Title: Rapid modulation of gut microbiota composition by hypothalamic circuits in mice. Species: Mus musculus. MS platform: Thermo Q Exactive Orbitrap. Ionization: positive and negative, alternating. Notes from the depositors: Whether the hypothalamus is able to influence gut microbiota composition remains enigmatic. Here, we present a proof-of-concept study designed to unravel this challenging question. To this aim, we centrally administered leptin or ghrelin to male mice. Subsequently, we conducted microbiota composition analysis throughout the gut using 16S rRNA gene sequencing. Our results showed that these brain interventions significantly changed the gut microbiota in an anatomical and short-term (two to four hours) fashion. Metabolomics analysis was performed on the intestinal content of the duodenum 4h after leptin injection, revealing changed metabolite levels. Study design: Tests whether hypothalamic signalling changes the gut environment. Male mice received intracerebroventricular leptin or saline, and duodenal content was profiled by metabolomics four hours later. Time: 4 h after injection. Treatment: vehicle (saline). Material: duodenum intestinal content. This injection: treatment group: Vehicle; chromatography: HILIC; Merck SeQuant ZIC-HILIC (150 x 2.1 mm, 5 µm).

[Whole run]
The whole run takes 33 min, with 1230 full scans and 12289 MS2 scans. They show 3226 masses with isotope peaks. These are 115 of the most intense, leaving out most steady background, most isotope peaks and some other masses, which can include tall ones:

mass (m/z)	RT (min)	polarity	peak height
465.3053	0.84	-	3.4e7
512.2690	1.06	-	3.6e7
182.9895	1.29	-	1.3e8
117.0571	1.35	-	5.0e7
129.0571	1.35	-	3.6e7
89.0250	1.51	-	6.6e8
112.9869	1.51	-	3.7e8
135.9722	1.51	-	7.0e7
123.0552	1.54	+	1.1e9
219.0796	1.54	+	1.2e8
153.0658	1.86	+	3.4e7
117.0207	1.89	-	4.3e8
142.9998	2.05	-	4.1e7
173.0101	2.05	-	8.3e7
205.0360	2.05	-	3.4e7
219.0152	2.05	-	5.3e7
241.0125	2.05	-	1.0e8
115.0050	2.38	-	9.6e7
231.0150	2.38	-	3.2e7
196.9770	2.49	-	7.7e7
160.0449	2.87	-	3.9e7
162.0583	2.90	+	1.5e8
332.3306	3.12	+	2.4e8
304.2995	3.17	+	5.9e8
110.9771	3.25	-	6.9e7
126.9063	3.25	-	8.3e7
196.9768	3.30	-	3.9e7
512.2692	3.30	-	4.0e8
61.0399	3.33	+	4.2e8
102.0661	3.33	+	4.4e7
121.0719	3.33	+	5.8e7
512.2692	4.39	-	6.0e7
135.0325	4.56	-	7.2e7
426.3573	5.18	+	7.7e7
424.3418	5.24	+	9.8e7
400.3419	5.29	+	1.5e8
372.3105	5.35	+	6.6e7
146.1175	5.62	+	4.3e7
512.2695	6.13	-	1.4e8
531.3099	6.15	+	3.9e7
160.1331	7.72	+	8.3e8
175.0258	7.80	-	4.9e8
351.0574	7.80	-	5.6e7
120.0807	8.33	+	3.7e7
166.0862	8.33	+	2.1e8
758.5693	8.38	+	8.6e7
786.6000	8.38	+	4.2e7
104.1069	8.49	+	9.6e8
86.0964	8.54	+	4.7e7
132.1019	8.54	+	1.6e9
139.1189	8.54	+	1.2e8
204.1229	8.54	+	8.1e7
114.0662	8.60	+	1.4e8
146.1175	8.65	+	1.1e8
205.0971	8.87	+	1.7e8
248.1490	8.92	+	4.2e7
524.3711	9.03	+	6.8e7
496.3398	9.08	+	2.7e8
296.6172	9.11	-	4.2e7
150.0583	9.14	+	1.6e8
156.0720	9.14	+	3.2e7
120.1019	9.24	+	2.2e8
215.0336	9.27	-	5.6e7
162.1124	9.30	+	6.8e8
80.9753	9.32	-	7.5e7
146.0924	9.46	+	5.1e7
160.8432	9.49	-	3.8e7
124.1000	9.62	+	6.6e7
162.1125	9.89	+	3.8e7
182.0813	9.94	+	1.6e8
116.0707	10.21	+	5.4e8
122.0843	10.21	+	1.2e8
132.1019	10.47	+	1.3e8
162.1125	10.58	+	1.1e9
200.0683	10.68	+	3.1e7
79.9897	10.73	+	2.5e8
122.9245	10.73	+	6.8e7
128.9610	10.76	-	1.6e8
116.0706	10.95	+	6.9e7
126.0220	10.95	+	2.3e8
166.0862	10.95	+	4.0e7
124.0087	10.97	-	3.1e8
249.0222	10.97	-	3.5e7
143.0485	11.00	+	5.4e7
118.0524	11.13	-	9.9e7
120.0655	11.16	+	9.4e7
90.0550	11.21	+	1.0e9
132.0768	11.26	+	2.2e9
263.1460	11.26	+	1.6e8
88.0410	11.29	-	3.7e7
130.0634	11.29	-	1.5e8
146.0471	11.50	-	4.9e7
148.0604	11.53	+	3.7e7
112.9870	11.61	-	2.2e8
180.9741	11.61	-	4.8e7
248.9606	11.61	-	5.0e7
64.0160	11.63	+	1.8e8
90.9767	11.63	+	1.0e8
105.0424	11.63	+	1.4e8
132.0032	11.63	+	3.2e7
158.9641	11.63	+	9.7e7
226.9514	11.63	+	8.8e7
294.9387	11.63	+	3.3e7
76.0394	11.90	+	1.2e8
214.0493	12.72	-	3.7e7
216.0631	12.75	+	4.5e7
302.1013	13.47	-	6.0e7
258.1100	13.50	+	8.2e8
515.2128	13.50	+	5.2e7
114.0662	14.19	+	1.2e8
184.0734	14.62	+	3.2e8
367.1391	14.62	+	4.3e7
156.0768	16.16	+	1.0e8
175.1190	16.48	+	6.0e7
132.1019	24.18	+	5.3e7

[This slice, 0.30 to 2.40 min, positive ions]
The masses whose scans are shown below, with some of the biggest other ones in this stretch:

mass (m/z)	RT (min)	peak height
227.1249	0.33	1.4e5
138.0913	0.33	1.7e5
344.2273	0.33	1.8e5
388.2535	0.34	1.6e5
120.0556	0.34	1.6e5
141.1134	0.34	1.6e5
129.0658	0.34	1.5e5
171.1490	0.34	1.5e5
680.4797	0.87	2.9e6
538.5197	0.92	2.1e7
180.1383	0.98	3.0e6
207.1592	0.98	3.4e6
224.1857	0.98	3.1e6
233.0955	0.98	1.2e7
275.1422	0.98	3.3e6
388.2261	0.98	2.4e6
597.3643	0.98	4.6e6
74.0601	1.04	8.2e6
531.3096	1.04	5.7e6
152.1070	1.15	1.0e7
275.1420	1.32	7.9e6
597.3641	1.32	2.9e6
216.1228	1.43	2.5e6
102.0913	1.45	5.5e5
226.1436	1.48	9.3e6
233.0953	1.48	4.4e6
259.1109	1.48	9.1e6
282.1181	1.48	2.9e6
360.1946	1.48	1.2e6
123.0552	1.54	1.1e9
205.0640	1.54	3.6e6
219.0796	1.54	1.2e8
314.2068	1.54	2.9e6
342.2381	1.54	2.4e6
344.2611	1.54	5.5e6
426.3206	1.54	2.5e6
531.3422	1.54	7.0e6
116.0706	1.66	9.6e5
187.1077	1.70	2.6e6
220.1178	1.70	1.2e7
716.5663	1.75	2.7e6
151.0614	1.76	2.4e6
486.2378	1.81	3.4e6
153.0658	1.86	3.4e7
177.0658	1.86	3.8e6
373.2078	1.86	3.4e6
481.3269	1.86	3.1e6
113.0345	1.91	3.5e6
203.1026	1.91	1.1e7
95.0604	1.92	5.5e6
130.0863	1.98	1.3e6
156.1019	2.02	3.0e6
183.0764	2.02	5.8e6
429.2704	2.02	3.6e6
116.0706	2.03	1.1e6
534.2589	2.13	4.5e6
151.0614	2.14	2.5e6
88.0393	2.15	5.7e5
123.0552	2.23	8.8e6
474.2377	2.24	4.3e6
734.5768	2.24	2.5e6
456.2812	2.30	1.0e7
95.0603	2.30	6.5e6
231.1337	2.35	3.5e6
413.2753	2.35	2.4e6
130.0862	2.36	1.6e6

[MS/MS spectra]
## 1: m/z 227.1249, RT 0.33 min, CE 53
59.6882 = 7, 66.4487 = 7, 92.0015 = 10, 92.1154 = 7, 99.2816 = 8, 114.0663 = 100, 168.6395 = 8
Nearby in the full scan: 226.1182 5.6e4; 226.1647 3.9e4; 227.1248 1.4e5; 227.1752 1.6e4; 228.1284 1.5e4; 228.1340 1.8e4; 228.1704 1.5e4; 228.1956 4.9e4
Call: Composition C8H15N6O2+; not identified further. A better scan would help confirm this. Estimated probability 0.96.
Annotated peaks:
  92.0015 C4N2O+•
  114.0663 C4H8N3O+ (C4H7N3O lost)

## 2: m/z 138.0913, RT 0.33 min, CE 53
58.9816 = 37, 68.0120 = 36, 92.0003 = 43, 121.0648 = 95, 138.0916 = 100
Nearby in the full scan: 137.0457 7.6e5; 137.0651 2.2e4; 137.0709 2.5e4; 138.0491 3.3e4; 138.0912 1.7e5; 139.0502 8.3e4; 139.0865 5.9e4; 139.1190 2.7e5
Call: Composition C8H12NO+; not identified further.

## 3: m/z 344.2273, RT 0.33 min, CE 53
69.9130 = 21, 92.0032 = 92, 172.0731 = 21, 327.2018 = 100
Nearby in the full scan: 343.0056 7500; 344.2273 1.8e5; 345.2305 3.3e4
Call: Likely heptaethylene glycol, OCCOCCOCCOCCOCCOCCOCCO (C14H30O8, [M+NH4]+). A better scan would help confirm this. Estimated probability 0.81.
Candidates for C14H30O8 [M+NH4]+, with the chance of each:
  heptaethylene glycol, OCCOCCOCCOCCOCCOCCOCCO (0.81)
  other (0.19)
Annotated peaks:
  327.2018 C14H31O8+ (NH3 lost)

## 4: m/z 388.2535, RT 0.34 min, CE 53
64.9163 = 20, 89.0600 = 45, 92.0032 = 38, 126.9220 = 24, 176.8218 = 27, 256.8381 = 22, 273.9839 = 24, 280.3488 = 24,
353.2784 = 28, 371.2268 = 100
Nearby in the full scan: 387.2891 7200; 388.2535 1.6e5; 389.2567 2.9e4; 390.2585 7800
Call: Best ion formula, uncertain: C16H38NO9+. A better scan would help confirm this. Some main peaks are unassigned, so the spectrum may be mixed.

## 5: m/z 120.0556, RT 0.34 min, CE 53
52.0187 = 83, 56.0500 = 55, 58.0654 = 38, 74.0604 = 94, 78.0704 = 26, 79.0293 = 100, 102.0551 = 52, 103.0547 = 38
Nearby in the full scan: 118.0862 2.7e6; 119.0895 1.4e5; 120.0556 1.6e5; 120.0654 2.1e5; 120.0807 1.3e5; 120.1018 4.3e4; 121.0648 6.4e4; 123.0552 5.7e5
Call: Composition C6H6N3+; not identified further. A better scan would help confirm this. The spectrum may be mixed.

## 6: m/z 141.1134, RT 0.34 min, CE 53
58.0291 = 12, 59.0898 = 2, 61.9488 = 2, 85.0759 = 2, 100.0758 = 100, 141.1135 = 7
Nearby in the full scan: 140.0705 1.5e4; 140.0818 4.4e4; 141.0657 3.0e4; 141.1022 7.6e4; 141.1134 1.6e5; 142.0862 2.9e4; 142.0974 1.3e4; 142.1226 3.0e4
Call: Composition C6H13N4+; not identified further. A better scan would help confirm this.

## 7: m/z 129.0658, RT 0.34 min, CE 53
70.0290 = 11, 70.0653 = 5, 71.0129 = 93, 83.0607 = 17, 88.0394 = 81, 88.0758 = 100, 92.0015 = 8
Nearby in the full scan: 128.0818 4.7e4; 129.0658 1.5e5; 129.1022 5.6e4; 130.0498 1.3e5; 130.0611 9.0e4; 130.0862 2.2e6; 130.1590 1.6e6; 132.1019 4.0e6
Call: Composition C5H9N2O2+; not identified further. Estimated probability 1.00. Likely class: Carboxylic acids and derivatives.
Annotated peaks:
  70.0290 C3H4NO+ (C2H5NO lost)
  70.0653 C4H8N+ (CHNO2 lost)
  71.0129 C3H3O2+ (C2H6N2 lost)
  83.0607 C4H7N2+ (CH2O2 lost)
  88.0394 C3H6NO2+ (C2H3N lost)

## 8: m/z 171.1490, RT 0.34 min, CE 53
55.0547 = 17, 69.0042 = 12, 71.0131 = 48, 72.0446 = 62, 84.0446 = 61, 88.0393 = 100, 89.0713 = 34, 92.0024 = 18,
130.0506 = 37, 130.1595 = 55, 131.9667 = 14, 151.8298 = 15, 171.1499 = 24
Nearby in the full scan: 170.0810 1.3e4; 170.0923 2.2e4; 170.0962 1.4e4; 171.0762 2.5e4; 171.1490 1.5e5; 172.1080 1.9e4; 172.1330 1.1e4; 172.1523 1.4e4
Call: Composition C9H19N2O+; not identified further. A better scan would help confirm this. Some main peaks are unassigned, so the spectrum may be mixed.

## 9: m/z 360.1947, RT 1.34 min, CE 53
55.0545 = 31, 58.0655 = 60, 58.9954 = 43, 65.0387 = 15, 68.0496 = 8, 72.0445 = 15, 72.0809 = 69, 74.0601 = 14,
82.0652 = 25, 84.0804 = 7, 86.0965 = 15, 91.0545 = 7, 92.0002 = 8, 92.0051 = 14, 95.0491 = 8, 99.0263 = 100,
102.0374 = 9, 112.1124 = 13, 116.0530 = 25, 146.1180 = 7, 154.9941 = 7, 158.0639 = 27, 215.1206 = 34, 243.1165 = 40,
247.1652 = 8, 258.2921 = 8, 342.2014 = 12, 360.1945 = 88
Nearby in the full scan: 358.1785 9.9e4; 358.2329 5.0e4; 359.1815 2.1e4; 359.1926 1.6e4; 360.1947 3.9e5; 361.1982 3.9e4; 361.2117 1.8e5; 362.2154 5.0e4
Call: Ranked ion formulas (unconfirmed): C16H30N3O4S+, score 0.29. Low-mass fragments fit 146.1180 C7H16NO2+, 112.1124 C7H14N+, 95.0491 C6H7O+, 91.0545 C7H7+, 86.0965 C5H12N+, 82.0652 C5H8N+, 74.0601 C3H8NO+, 72.0809 C4H10N+, 72.0445 C3H6NO+, 68.0496 C4H6N+, 65.0387 C5H5+, 58.0655 C3H8N+, 55.0545 C4H7+.

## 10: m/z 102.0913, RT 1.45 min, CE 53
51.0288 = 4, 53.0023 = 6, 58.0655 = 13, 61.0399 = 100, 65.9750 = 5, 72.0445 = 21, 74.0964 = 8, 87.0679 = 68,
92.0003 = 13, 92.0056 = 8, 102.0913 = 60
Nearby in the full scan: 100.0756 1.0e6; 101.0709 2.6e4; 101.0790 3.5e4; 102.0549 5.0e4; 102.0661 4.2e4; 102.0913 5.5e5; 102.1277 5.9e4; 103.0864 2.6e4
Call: Composition C5H12NO+; not identified further.

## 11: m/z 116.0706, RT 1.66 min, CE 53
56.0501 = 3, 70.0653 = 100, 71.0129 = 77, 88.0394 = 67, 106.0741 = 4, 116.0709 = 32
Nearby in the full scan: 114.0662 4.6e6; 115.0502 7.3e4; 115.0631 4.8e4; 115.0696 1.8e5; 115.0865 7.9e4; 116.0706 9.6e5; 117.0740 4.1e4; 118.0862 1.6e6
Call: Ion C5H10NO2+, likely [M+H]+ of C5H9NO2; structure open. Estimated probability 0.97.
Annotated peaks:
  70.0653 C4H8N+ (CH2O2 lost)
  71.0129 C3H3O2+ (C2H7N lost)
  88.0394 C3H6NO2+ (C2H4 lost)
  116.0709 precursor

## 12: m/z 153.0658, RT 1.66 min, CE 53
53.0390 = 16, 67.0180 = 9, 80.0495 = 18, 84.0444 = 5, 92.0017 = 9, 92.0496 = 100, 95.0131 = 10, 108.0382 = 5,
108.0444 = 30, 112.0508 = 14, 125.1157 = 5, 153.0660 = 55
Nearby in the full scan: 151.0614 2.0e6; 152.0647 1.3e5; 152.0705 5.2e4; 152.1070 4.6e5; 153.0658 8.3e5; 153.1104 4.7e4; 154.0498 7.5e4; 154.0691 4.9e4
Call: [M+H]+ of C7H8N2O2; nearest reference Cn1ccc(=O)c(C(=N)O)c1, or a close isomer. (Organoheterocyclic compounds > Pyridines and derivatives).
Annotated peaks:
  53.0390 C4H5+ (C3H4N2O2 lost)
  67.0180 C4H3O+ (C3H6N2O lost)
  80.0495 C5H6N+ (C2H3NO2 lost)
  84.0444 C4H6NO+ (C3H3NO lost)
  92.0496 C6H6N+ (CH3NO2 lost)
  95.0131 C5H3O2+ (C2H6N2 lost)
  108.0444 C6H6NO+ (CH3NO lost)
  153.0660 precursor

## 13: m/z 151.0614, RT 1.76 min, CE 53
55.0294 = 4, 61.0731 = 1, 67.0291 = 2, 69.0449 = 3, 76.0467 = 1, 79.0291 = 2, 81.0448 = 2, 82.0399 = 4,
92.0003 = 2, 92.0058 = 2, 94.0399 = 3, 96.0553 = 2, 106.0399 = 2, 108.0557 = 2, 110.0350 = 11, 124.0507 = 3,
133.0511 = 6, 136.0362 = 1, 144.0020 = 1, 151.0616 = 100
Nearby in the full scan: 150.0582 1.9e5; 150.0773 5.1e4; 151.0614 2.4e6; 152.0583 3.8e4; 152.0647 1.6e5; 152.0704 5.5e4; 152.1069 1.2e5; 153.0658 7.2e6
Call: Composition C6H7N4O+; not identified further. Estimated probability 1.00. Likely class: Imidazopyrimidines.
Annotated peaks:
  55.0294 C2H3N2+ (C4H4N2O lost)
  67.0291 C3H3N2+ (C3H4N2O lost)
  69.0449 C3H5N2+ (C3H2N2O lost)
  79.0291 C4H3N2+ (C2H4N2O lost)
  81.0448 C4H5N2+ (C2H2N2O lost)
  82.0399 C3H4N3+ (C3H3NO lost)
  92.0003 C4N2O+•
  94.0399 C4H4N3+ (C2H3NO lost)
  96.0553 C4H6N3+ (C2HNO lost)
  106.0399 C5H4N3+ (CH3NO lost)
  108.0557 C5H6N3+ (HNCO lost)
  110.0350 C4H4N3O+ (C2H3N lost)
  124.0507 C5H6N3O+ (HCN lost)
  133.0511 C6H5N4+ (H2O lost)
  151.0616 precursor

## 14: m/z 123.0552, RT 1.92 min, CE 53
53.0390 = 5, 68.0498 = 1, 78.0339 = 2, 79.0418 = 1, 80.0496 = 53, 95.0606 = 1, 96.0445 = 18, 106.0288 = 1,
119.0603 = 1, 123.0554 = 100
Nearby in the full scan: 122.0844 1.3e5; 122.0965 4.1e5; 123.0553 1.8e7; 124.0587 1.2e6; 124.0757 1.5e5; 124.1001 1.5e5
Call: [M+H]+ of Nicotinamide (C6H6N2O); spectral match. NC(=O)c1cccnc1. Class: Organoheterocyclic compounds / Pyridines and derivatives.
Annotated peaks:
  53.0390 C4H5+ (C2H2N2O lost)
  68.0498 C4H6N+ (C2HNO lost)
  78.0339 C5H4N+ (CH3NO lost)
  80.0496 C5H6N+ (HNCO lost)
  96.0445 C5H6NO+ (HCN lost)
  106.0288 C6H4NO+ (NH3 lost)
  123.0554 precursor

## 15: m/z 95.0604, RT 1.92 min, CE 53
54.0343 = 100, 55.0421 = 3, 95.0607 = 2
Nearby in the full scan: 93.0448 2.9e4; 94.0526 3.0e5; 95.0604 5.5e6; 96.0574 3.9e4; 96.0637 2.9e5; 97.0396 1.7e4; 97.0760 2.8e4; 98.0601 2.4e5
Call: Composition C5H7N2+; not identified further. Estimated probability 1.00.
Annotated peaks:
  54.0343 C3H4N+ (C2H3N lost)
  95.0607 precursor

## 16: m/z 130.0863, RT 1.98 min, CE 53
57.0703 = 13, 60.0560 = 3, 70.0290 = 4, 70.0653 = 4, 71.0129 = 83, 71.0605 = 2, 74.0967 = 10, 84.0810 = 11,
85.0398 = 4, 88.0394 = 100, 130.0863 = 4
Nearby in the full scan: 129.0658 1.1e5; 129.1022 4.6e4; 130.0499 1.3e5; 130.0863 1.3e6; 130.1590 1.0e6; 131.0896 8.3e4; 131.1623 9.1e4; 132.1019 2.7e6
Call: Ion C6H12NO2+, likely [M+H]+ of C6H11NO2; structure open. Estimated probability 0.95.
Candidates for C6H11NO2 [M+H]+, with the chance of each:
  CC(C)NC(=O)C=CO (in silico) (0.09)
  3-propoxyprop-2-enamide, CCCOC=CC(N)=O (0.03)
  3-hydroxy-N-propylprop-2-enamide, CCCNC(=O)C=CO (0.03)
  other (0.85)
Annotated peaks:
  57.0703 C4H9+ (C2H3NO2 lost)
  71.0129 C3H3O2+ (C3H9N lost)
  74.0967 C4H12N+ (C2O2 lost)
  84.0810 C5H10N+ (CH2O2 lost)
  88.0394 C3H6NO2+ (C3H6 lost)
  130.0863 precursor

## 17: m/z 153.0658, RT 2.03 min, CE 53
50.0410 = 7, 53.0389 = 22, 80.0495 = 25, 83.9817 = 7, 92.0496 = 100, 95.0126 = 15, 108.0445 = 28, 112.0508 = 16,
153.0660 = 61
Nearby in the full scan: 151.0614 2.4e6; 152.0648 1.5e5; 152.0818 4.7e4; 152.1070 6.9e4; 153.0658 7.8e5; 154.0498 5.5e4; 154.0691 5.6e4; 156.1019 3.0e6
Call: Composition C7H9N2O2+; not identified further. Estimated probability 1.00. Likely class: Pyridines and derivatives.
Annotated peaks:
  53.0389 C4H5+ (C3H4N2O2 lost)
  80.0495 C5H6N+ (C2H3NO2 lost)
  92.0496 C6H6N+ (CH3NO2 lost)
  95.0126 C5H3O2+ (C2H6N2 lost)
  108.0445 C6H6NO+ (CH3NO lost)
  153.0660 precursor

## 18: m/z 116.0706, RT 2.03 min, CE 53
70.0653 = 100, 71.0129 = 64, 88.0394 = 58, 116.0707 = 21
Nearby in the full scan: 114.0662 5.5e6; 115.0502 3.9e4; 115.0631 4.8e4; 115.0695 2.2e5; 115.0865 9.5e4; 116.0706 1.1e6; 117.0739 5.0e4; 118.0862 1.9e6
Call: Ion C5H10NO2+, likely [M+H]+ of C5H9NO2; structure open. Estimated probability 0.88. Likely class: Carboxylic acids and derivatives.
Candidates for C5H9NO2 [M+H]+, with the chance of each:
  Proline, O=C(O)C1CCCN1 (0.41)
  other (0.59)
Annotated peaks:
  70.0653 C4H8N+ (CH2O2 lost)
  71.0129 C3H3O2+ (C2H7N lost)
  88.0394 C3H6NO2+ (C2H4 lost)
  116.0707 precursor

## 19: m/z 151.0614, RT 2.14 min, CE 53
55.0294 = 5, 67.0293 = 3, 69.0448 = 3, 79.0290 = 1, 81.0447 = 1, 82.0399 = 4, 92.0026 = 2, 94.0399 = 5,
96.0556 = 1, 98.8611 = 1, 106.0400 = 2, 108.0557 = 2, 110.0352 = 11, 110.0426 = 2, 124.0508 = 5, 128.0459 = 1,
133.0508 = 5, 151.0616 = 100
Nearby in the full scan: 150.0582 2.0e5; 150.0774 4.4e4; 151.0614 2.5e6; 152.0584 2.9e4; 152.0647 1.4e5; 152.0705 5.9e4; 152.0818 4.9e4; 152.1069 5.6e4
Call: Composition C6H7N4O+; not identified further. Estimated probability 1.00. Likely class: Imidazopyrimidines.
Annotated peaks:
  55.0294 C2H3N2+ (C4H4N2O lost)
  67.0293 C3H3N2+ (C3H4N2O lost)
  69.0448 C3H5N2+ (C3H2N2O lost)
  79.0290 C4H3N2+ (C2H4N2O lost)
  81.0447 C4H5N2+ (C2H2N2O lost)
  82.0399 C3H4N3+ (C3H3NO lost)
  94.0399 C4H4N3+ (C2H3NO lost)
  96.0556 C4H6N3+ (C2HNO lost)
  106.0400 C5H4N3+ (CH3NO lost)
  108.0557 C5H6N3+ (HNCO lost)
  110.0352 C4H4N3O+ (C2H3N lost)
  124.0508 C5H6N3O+ (HCN lost)
  133.0508 C6H5N4+ (H2O lost)
  151.0616 precursor

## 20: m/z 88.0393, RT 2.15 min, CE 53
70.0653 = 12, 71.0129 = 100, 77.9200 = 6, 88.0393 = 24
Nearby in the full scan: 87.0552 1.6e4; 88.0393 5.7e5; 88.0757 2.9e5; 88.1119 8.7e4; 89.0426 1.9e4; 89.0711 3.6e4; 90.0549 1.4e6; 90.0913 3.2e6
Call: Composition C3H6NO2+; not identified further. Estimated probability 1.00.
Annotated peaks:
  71.0129 C3H3O2+ (NH3 lost)
  88.0393 precursor

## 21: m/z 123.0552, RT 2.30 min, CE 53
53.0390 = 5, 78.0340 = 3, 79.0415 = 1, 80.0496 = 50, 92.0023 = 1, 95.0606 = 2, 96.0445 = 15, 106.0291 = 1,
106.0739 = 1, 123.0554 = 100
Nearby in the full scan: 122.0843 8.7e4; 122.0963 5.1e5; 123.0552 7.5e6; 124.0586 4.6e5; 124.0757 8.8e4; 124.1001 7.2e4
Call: [M+H]+, C6H6N2O, NC(=O)c1cccnc1, Nicotinamide [level 2]. Class: Pyridines and derivatives.
Annotated peaks:
  53.0390 C4H5+ (C2H2N2O lost)
  78.0340 C5H4N+ (CH3NO lost)
  80.0496 C5H6N+ (HNCO lost)
  96.0445 C5H6NO+ (HCN lost)
  106.0291 C6H4NO+ (NH3 lost)
  123.0554 precursor

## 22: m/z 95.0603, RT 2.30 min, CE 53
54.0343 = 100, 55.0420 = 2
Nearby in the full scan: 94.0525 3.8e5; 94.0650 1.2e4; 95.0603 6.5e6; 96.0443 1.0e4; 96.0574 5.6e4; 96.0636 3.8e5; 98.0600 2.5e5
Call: Composition C5H7N2+; not identified further. Estimated probability 1.00.
Annotated peaks:
  54.0343 C3H4N+ (C2H3N lost)

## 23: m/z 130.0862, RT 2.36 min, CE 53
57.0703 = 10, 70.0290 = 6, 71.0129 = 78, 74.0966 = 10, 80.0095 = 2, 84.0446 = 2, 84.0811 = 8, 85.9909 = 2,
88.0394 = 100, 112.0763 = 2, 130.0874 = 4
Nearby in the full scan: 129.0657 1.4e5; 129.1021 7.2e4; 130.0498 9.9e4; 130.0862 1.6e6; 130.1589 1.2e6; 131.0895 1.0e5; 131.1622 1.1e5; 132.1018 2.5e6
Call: Composition C6H12NO2+; not identified further. Estimated probability 1.00.
Annotated peaks:
  57.0703 C4H9+ (C2H3NO2 lost)
  70.0290 C3H4NO+ (C3H8O lost)
  71.0129 C3H3O2+ (C3H9N lost)
  74.0966 C4H12N+ (C2O2 lost)
  84.0811 C5H10N+ (CH2O2 lost)
  88.0394 C3H6NO2+ (C3H6 lost)
  130.0874 precursor

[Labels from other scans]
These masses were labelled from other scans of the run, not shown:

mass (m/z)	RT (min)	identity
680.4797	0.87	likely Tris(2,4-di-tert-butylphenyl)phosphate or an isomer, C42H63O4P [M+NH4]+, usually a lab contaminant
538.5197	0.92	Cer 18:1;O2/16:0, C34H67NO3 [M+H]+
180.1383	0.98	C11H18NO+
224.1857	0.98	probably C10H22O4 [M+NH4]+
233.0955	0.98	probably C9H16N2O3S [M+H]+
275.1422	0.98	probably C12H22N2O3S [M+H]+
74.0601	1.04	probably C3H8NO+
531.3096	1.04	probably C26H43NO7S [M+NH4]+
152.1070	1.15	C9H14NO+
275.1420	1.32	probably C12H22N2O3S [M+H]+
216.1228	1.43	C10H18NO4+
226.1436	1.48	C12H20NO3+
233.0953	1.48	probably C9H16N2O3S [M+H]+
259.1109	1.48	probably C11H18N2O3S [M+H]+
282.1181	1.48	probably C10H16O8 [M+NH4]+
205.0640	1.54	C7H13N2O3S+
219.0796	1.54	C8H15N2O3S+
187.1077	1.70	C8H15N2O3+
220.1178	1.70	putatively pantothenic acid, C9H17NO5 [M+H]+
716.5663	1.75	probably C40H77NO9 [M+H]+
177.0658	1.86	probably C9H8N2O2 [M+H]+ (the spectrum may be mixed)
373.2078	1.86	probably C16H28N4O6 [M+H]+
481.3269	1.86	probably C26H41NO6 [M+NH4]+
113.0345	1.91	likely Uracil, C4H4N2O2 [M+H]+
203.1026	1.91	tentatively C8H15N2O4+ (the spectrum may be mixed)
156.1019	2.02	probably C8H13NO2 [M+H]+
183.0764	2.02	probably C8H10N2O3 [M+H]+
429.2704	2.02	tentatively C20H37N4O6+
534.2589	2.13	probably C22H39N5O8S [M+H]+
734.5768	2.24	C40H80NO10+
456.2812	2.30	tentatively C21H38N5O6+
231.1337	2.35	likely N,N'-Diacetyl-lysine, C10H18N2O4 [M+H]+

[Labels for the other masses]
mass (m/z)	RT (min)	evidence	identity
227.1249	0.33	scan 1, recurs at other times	probably C8H15N6O2+ (perhaps background, or a peak's tail)
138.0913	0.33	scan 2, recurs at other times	probably C8H12NO+ (perhaps background, or a peak's tail)
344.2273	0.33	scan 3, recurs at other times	likely heptaethylene glycol, C14H30O8 [M+NH4]+, usually a lab contaminant (perhaps background, or a peak's tail)
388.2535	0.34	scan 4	tentatively C16H38NO9+ (the spectrum may be mixed)
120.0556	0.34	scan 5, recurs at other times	probably C6H6N3+ (the spectrum may be mixed) (perhaps background, or a peak's tail)
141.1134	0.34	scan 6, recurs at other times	probably C6H13N4+ (perhaps background, or a peak's tail)
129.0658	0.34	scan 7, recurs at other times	C5H9N2O2+ (perhaps background, or a peak's tail)
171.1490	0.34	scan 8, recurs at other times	probably C9H19N2O+ (the spectrum may be mixed) (perhaps background, or a peak's tail)
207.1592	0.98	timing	probably [M+H]+ of the molecule that gives 224.1857 (C10H22O4)
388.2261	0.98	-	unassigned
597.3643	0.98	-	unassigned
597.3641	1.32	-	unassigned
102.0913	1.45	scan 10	probably C5H12NO+
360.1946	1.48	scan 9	unassigned
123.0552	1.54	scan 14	putatively Nicotinamide, C6H6N2O [M+H]+
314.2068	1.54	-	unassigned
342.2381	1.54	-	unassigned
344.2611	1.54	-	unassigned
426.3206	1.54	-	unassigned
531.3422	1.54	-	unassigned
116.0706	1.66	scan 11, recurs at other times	probably C5H9NO2 [M+H]+ (perhaps background, or a peak's tail)
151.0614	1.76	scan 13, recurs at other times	C6H7N4O+ (perhaps background, or a peak's tail)
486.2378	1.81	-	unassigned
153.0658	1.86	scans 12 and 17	tentatively Cn1ccc(=O)c(C(=N)O)c1 or an isomer, C7H8N2O2 [M+H]+
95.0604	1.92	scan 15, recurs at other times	C5H7N2+ (perhaps background, or a peak's tail)
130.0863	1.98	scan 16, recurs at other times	probably C6H11NO2 [M+H]+ (perhaps background, or a peak's tail)
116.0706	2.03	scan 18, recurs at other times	probably C5H9NO2 [M+H]+ (perhaps background, or a peak's tail)
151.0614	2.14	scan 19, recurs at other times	C6H7N4O+ (perhaps background, or a peak's tail)
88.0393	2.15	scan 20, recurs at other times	C3H6NO2+ (perhaps background, or a peak's tail)
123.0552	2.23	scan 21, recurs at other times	putatively Nicotinamide, C6H6N2O [M+H]+ (perhaps background, or a peak's tail)
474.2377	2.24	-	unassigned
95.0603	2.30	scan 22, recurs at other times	C5H7N2+ (perhaps background, or a peak's tail)
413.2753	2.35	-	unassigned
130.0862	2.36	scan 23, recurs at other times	C6H12NO2+ (perhaps background, or a peak's tail)

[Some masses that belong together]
- At 0.98 min, 2 masses probably come from one molecule, C10H22O4: 224.1857 [M+NH4]+ and 207.1592 [M+H]+.